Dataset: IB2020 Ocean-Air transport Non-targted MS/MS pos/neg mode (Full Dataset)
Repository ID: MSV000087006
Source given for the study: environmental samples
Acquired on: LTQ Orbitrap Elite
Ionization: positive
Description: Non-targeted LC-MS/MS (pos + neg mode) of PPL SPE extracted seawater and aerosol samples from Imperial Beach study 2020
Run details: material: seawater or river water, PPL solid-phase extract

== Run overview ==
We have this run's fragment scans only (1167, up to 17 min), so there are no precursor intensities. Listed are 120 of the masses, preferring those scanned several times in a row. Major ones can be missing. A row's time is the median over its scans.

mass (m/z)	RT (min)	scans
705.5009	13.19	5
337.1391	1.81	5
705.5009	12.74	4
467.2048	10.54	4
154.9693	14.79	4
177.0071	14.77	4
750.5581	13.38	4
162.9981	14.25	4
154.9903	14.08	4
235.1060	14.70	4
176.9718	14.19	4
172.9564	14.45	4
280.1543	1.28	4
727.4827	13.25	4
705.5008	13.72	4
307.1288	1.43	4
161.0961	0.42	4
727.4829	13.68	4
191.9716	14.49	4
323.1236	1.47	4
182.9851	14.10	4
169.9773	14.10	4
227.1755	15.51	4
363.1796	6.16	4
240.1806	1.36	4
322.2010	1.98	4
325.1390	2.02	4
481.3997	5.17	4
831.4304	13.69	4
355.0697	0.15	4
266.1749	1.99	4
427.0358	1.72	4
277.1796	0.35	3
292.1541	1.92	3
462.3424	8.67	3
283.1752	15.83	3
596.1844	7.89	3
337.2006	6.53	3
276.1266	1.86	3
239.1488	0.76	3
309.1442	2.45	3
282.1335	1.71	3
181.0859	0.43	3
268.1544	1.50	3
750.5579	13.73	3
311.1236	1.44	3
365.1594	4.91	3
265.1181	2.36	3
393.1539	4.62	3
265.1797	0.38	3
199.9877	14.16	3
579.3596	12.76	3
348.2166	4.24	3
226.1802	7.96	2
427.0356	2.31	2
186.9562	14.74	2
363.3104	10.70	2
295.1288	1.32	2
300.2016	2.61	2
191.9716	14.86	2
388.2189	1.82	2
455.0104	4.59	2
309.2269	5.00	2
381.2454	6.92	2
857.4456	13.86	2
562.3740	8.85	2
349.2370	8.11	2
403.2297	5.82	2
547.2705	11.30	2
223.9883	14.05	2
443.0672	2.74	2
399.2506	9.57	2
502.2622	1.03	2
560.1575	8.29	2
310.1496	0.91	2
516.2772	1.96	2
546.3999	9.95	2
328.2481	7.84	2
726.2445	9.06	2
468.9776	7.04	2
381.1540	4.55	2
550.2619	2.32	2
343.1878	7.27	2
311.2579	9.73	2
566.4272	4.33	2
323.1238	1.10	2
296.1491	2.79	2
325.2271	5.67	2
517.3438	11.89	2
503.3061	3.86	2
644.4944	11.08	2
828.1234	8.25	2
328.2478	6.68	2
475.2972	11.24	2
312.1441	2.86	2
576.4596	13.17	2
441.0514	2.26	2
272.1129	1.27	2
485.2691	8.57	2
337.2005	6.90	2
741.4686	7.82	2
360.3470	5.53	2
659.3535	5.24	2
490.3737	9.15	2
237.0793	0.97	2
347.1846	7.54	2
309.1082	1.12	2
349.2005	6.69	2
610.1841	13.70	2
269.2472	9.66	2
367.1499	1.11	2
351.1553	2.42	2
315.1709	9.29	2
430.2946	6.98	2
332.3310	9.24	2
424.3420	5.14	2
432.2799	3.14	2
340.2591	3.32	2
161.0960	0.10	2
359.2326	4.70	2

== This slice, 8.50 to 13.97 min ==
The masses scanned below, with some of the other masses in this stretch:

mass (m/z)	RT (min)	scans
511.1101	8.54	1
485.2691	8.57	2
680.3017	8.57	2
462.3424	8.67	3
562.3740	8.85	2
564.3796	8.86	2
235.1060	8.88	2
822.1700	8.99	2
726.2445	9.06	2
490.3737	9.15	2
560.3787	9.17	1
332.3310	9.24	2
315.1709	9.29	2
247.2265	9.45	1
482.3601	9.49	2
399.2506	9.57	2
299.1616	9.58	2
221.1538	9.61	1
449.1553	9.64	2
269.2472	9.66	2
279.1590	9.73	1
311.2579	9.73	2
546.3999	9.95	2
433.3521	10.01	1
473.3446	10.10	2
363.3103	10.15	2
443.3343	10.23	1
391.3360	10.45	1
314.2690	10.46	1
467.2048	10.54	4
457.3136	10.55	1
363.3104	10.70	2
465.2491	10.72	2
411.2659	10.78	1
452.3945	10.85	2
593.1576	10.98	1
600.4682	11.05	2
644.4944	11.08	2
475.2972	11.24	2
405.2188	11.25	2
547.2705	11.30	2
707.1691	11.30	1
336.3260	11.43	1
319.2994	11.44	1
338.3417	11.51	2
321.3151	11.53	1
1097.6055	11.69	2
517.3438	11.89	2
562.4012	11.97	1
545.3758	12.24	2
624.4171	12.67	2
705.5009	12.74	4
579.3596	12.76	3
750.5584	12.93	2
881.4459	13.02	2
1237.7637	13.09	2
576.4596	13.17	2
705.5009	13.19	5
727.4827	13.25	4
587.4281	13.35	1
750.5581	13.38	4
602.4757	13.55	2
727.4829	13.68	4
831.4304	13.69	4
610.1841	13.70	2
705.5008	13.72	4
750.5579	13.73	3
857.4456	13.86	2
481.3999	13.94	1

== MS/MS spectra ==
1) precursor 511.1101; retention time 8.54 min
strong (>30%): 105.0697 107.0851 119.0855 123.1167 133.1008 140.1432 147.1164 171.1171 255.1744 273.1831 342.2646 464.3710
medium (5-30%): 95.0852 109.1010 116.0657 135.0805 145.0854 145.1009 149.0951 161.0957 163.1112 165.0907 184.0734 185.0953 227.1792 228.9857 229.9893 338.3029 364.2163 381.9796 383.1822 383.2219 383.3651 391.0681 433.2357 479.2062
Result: By mass alone: 140.1432 C9H18N+, 133.1008 C10H13+, 123.1167 C9H15+, 119.0855 C9H11+, 107.0851 C8H11+. No formula scored well. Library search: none.

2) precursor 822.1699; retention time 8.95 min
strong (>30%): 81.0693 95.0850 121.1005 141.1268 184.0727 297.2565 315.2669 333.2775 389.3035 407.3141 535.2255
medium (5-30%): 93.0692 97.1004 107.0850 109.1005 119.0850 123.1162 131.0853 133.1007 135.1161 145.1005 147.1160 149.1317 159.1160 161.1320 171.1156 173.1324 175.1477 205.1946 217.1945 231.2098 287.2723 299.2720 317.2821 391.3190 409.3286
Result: By mass alone: 159.1160 C12H15+, 141.1268 C9H17O+, 121.1005 C9H13+, 95.0850 C7H11+, 81.0693 C6H9+. No formula scored well. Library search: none.

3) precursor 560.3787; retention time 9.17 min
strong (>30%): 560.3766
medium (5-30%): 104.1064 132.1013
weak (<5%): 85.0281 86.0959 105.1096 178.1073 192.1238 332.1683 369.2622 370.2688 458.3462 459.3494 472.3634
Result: Tentative formulas, best first: C29H54NO9+, score 0.76. Assuming C29H54NO9+: peaks explained: 132.1013 C6H14NO2+, 104.1064 C5H14NO+. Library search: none.

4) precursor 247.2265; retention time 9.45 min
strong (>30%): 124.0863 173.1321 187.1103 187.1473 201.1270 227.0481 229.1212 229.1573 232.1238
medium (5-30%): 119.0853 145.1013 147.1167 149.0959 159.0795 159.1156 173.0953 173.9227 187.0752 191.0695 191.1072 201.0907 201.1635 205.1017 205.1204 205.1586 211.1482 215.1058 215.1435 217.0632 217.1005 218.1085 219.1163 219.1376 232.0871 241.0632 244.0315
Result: Best ion formula, uncertain: C14H31O3+. The call may need more than this one scan.

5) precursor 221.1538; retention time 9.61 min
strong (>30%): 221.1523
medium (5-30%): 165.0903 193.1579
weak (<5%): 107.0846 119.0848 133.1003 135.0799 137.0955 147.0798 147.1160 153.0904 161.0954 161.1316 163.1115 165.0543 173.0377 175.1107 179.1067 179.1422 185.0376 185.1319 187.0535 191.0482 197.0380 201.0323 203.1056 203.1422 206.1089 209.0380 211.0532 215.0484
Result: Precursor loses H2O to 203.1422, CO to 193.1579, C4H8 to 165.0903, C5H8 to 153.0904. Assigned product ions: 193.1579 C13H21O+, 165.0903 C10H13O2+, 153.0904 C9H13O2+. Ion C14H21O2+, likely [M+H]+ of C14H20O2; structure open. (p = 0.88)

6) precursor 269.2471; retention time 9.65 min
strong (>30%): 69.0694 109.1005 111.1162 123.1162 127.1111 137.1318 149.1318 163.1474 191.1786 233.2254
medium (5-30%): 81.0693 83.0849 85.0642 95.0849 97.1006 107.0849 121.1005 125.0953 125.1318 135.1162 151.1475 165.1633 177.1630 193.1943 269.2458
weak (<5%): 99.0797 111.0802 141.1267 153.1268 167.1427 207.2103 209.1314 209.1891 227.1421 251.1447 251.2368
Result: Ion C17H33O2+, likely [M+H]+ of C17H32O2; structure open. (p = 0.85).
Chance of each structure for C17H32O2 [M+H]+:
CC(O)CC1C(C)(O)CCC2C(C)(C)CCCC21C 0.16
other 0.84

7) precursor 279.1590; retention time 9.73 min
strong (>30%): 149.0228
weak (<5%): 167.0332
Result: Assigned product ions: 167.0332 C8H7O4+, 149.0228 C8H5O3+. C16H22O4, [M+H]+: Dibutyl phthalate or an isomer (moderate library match). CCCCOC(=O)c1ccccc1C(=O)OCCCC. Class: Benzenoids > Benzene and substituted derivatives.

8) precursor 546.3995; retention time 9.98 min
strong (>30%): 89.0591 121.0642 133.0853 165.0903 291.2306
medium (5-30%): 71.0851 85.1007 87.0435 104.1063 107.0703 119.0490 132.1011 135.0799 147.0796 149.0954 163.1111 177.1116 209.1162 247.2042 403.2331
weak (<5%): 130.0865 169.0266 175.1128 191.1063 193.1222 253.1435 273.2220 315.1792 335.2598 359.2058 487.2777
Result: The ion is C29H56NO8+. (p = 1.00)

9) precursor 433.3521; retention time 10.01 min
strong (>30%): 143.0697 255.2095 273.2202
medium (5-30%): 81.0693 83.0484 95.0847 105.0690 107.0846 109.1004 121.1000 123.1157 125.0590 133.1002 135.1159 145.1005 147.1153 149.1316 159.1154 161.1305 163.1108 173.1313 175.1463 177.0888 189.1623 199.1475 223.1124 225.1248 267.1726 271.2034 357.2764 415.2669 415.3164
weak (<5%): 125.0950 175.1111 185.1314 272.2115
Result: Best ion formula, uncertain: C24H49O6+. This ion alone may not settle the call.

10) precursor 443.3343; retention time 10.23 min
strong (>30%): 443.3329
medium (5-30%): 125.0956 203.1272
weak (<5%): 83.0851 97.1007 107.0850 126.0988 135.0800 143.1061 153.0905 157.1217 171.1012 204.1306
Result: Ion C23H48NaO6+, likely [M+Na]+ of C23H48O6; structure open. (p = 0.91) Likely class: Organooxygen compounds. This ion alone may not settle the call.

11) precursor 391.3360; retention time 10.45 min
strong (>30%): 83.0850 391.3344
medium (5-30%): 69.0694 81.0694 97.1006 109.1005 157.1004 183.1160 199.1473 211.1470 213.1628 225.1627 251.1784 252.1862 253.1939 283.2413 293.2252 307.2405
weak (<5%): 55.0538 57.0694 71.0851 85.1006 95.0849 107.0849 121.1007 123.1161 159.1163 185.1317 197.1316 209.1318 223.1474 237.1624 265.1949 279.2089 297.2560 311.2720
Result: The ion is C29H43+. (p = 0.99).
Chance of each structure for C29H46O2 [M+H-2H2O]+:
CCC(C=CC(C)C1CC=C2C3=C(CCC21C)C1(C)CCC(O)CC1(O)CC3)C(C)C 0.10
other 0.90

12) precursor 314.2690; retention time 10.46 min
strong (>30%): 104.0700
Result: The ion is C18H36NO3+. (p = 1.00)

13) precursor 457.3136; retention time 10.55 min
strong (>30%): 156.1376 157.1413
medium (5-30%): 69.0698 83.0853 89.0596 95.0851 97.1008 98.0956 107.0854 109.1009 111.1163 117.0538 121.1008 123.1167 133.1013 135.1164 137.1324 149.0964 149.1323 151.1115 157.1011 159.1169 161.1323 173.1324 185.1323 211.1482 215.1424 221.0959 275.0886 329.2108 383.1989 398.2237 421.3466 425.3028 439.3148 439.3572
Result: The ion is C23H46NaO7+. This ion alone may not settle the call.

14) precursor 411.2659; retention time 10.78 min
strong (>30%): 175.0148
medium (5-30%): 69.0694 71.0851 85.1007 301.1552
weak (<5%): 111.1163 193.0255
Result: Tentative formulas, best first: C23H40O4P+, score 0.69; C28H36NaO+, score 0.09. If right, neutral C23H39O4P, [M+H]+. Assuming C23H40O4P+: assigned ions: 301.1552 C15H26O4P+, 175.0148 C6H8O4P+, 71.0851 C5H11+, 69.0694 C5H9+. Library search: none.

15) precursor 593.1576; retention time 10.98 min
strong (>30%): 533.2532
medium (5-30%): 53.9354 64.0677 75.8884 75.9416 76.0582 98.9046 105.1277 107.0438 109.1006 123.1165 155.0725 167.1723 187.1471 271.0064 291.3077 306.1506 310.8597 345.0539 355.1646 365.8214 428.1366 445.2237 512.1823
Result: By mass alone: 123.1165 C9H15+, 109.1006 C8H13+. No formula scored well. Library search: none.

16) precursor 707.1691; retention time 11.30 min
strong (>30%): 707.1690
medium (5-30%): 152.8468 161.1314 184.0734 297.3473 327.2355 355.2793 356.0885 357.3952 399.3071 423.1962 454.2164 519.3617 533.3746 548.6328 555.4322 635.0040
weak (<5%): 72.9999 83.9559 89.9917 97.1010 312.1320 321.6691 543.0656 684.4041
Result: By mass alone: 161.1314 C12H17+, 97.1010 C7H13+. No formula scored well. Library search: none.

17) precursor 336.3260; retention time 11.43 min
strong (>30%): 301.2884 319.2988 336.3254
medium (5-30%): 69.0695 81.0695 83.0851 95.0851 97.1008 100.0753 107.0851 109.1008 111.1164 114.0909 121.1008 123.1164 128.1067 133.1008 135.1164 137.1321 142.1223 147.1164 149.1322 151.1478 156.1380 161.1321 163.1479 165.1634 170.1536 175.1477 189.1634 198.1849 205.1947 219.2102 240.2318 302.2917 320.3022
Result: Precursor loses NH3 to 319.2988, H2O + NH3 to 301.2884. A weak lead: FA 22:2 amide, C22H41NO, [M+H]+. (p = 0.62)

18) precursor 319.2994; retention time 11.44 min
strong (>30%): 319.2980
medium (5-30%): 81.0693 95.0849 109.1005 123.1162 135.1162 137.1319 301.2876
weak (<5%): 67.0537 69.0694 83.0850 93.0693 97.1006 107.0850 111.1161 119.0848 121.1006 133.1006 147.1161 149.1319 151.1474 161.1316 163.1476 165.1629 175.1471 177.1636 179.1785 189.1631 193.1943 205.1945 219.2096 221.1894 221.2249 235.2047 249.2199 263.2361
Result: Comes out with scan 17, and together they fit one molecule, C22H41NO, as [M+H]+ there and [M+H-NH3]+ here. The ion is then C22H39O+.

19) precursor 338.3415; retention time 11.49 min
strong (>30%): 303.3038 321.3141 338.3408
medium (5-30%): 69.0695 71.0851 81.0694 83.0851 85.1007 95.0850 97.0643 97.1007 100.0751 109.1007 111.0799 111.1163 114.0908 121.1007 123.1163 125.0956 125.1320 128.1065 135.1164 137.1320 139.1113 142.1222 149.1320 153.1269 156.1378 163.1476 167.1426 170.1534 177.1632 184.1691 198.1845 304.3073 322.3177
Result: The precursor loses H3N (ammonia) to 321.3141. FA 22:1 amide, C22H43NO, [M+H]+ (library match). The chain is known only by its carbons and double bonds. Compound class: fatty acid amide.

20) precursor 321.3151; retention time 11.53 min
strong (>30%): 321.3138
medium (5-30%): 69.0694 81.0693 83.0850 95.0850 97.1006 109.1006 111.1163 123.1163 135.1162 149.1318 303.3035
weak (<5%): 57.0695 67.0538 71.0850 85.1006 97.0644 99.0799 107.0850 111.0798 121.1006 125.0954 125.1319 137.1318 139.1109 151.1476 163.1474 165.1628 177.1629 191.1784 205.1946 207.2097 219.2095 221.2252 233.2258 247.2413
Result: Elutes with scan 19, and the two masses fit one molecule, C22H43NO, as [M+H]+ there and [M+H-NH3]+ here. That would make the ion C22H41O+.

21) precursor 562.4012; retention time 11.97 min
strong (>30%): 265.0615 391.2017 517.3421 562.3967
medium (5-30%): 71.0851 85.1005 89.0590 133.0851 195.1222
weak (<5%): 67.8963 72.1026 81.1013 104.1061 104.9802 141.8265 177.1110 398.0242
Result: Precursor loses C2H7N to 517.3421. By mass alone: 133.0851 C6H13O3+, 89.0590 C4H9O2+, 85.1005 C6H13+, 71.0851 C5H11+. No formula scored well. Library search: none.

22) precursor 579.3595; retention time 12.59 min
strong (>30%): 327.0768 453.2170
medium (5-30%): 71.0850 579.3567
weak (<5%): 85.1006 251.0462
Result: Ion C36H52O4P+, likely [M+H]+ of C36H51O4P; structure open. (p = 0.97). Likely class: Organic phosphoric acids and derivatives.
Chance of each structure for C36H51O4P [M+H]+:
bis(4-nonylphenyl) phenyl phosphate, CCCCCCCCCc1ccc(OP(=O)(Oc2ccccc2)Oc2ccc(CCCCCCCCC)cc2)cc1 0.05
bis(2-nonylphenyl) phenyl phosphate, CCCCCCCCCc1ccccc1OP(=O)(Oc1ccccc1)Oc1ccccc1CCCCCCCCC 0.05
other 0.90

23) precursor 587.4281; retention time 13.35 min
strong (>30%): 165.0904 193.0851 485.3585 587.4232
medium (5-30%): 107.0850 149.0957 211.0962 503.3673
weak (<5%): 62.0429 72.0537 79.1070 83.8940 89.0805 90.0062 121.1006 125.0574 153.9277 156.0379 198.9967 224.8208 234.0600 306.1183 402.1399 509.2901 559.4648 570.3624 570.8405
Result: Peaks explained: 503.3673 C29H52NaO5+, 485.3585 C29H50NaO4+, 193.0851 C11H13O3+, 165.0904 C10H13O2+. Ion C34H60NaO6+, likely [M+Na]+ of C34H60O6; structure open. (p = 0.74)

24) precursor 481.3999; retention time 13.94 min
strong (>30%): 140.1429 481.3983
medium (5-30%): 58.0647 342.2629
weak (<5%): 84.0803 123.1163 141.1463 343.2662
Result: The ion is C28H53N2O4+. (p = 1.00) Likely class: Fatty Acyls.

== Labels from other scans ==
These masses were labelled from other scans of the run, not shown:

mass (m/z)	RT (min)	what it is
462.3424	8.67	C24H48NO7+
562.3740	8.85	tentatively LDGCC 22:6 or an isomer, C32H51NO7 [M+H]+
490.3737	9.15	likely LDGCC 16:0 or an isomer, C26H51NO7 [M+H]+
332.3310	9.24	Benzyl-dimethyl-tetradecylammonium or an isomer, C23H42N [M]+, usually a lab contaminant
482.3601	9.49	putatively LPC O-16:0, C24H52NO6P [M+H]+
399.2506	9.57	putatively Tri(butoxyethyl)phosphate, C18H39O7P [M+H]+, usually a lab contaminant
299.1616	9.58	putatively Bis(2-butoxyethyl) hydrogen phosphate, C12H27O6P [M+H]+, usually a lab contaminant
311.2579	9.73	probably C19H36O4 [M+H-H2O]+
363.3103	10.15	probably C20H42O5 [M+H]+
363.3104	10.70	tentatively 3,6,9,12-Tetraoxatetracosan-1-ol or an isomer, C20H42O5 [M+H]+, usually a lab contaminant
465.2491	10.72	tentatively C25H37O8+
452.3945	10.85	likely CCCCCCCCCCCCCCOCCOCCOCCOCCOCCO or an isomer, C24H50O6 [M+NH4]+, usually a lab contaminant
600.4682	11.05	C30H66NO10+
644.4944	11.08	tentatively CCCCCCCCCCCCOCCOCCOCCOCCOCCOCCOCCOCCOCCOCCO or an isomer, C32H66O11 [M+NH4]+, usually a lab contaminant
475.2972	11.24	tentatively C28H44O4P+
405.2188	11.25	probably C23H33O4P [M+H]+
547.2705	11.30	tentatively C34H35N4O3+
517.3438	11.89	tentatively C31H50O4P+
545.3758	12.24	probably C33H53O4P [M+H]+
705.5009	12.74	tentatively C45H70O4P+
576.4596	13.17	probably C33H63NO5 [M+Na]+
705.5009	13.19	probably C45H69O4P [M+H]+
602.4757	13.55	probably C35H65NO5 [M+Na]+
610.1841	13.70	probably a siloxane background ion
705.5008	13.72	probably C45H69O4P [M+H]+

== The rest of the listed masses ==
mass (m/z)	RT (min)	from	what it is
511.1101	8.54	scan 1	unlabelled
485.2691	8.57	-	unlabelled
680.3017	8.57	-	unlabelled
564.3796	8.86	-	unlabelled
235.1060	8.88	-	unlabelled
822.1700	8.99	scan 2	unlabelled
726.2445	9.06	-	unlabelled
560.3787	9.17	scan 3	unlabelled
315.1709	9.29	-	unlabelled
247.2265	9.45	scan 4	tentatively C14H31O3+
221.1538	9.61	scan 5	probably C14H20O2 [M+H]+
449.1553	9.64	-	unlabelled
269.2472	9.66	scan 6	probably C17H32O2 [M+H]+
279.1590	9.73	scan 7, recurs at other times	tentatively Dibutyl phthalate or an isomer, C16H22O4 [M+H]+, usually a lab contaminant (perhaps background, or a peak's tail)
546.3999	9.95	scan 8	C29H56NO8+
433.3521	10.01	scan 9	tentatively C24H49O6+
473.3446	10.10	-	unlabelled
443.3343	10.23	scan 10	probably C23H48O6 [M+Na]+
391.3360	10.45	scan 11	C29H43+
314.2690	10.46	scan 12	C18H36NO3+
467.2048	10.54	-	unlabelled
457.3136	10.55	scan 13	probably C23H46NaO7+
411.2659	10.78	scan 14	unlabelled
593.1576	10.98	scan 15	unlabelled
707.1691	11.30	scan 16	unlabelled
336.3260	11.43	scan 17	tentatively FA 22:2 amide, C22H41NO [M+H]+, usually a lab contaminant
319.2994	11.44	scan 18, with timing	probably [M+H-NH3]+ of the molecule that gives 336.3260 (tentatively FA 22:2 amide), usually a lab contaminant
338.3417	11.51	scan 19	putatively FA 22:1 amide, C22H43NO [M+H]+, usually a lab contaminant
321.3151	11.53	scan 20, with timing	probably [M+H-NH3]+ of the molecule that gives 338.3417 (putatively FA 22:1 amide), usually a lab contaminant
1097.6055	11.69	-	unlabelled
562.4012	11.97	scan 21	unlabelled
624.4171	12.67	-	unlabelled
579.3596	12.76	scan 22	probably C36H51O4P [M+H]+
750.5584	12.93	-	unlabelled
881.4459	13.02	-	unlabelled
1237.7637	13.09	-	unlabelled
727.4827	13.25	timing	probably [M+Na]+ of the molecule that gives 705.5009 (C45H69O4P)
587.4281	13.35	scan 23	probably C34H60O6 [M+Na]+
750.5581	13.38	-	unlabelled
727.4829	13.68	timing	probably [M+Na]+ of the molecule that gives 705.5008 (C45H69O4P)
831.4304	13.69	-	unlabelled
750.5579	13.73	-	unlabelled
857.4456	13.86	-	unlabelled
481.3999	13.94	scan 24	C28H53N2O4+

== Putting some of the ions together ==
- At 11.43 min, 2 masses probably come from one molecule, tentatively FA 22:2 amide (C22H41NO), usually a lab contaminant: 336.3260 [M+H]+ and 319.2994 [M+H-NH3]+.
- At 11.51 min, 2 masses probably come from one molecule, putatively FA 22:1 amide (C22H43NO), usually a lab contaminant: 338.3417 [M+H]+ and 321.3151 [M+H-NH3]+.
- At 13.19 min, 2 masses probably come from one molecule, C45H69O4P: 705.5009 [M+H]+ and 727.4827 [M+Na]+.
- At 13.72 min, 2 masses probably come from one molecule, C45H69O4P: 705.5008 [M+H]+ and 727.4829 [M+Na]+.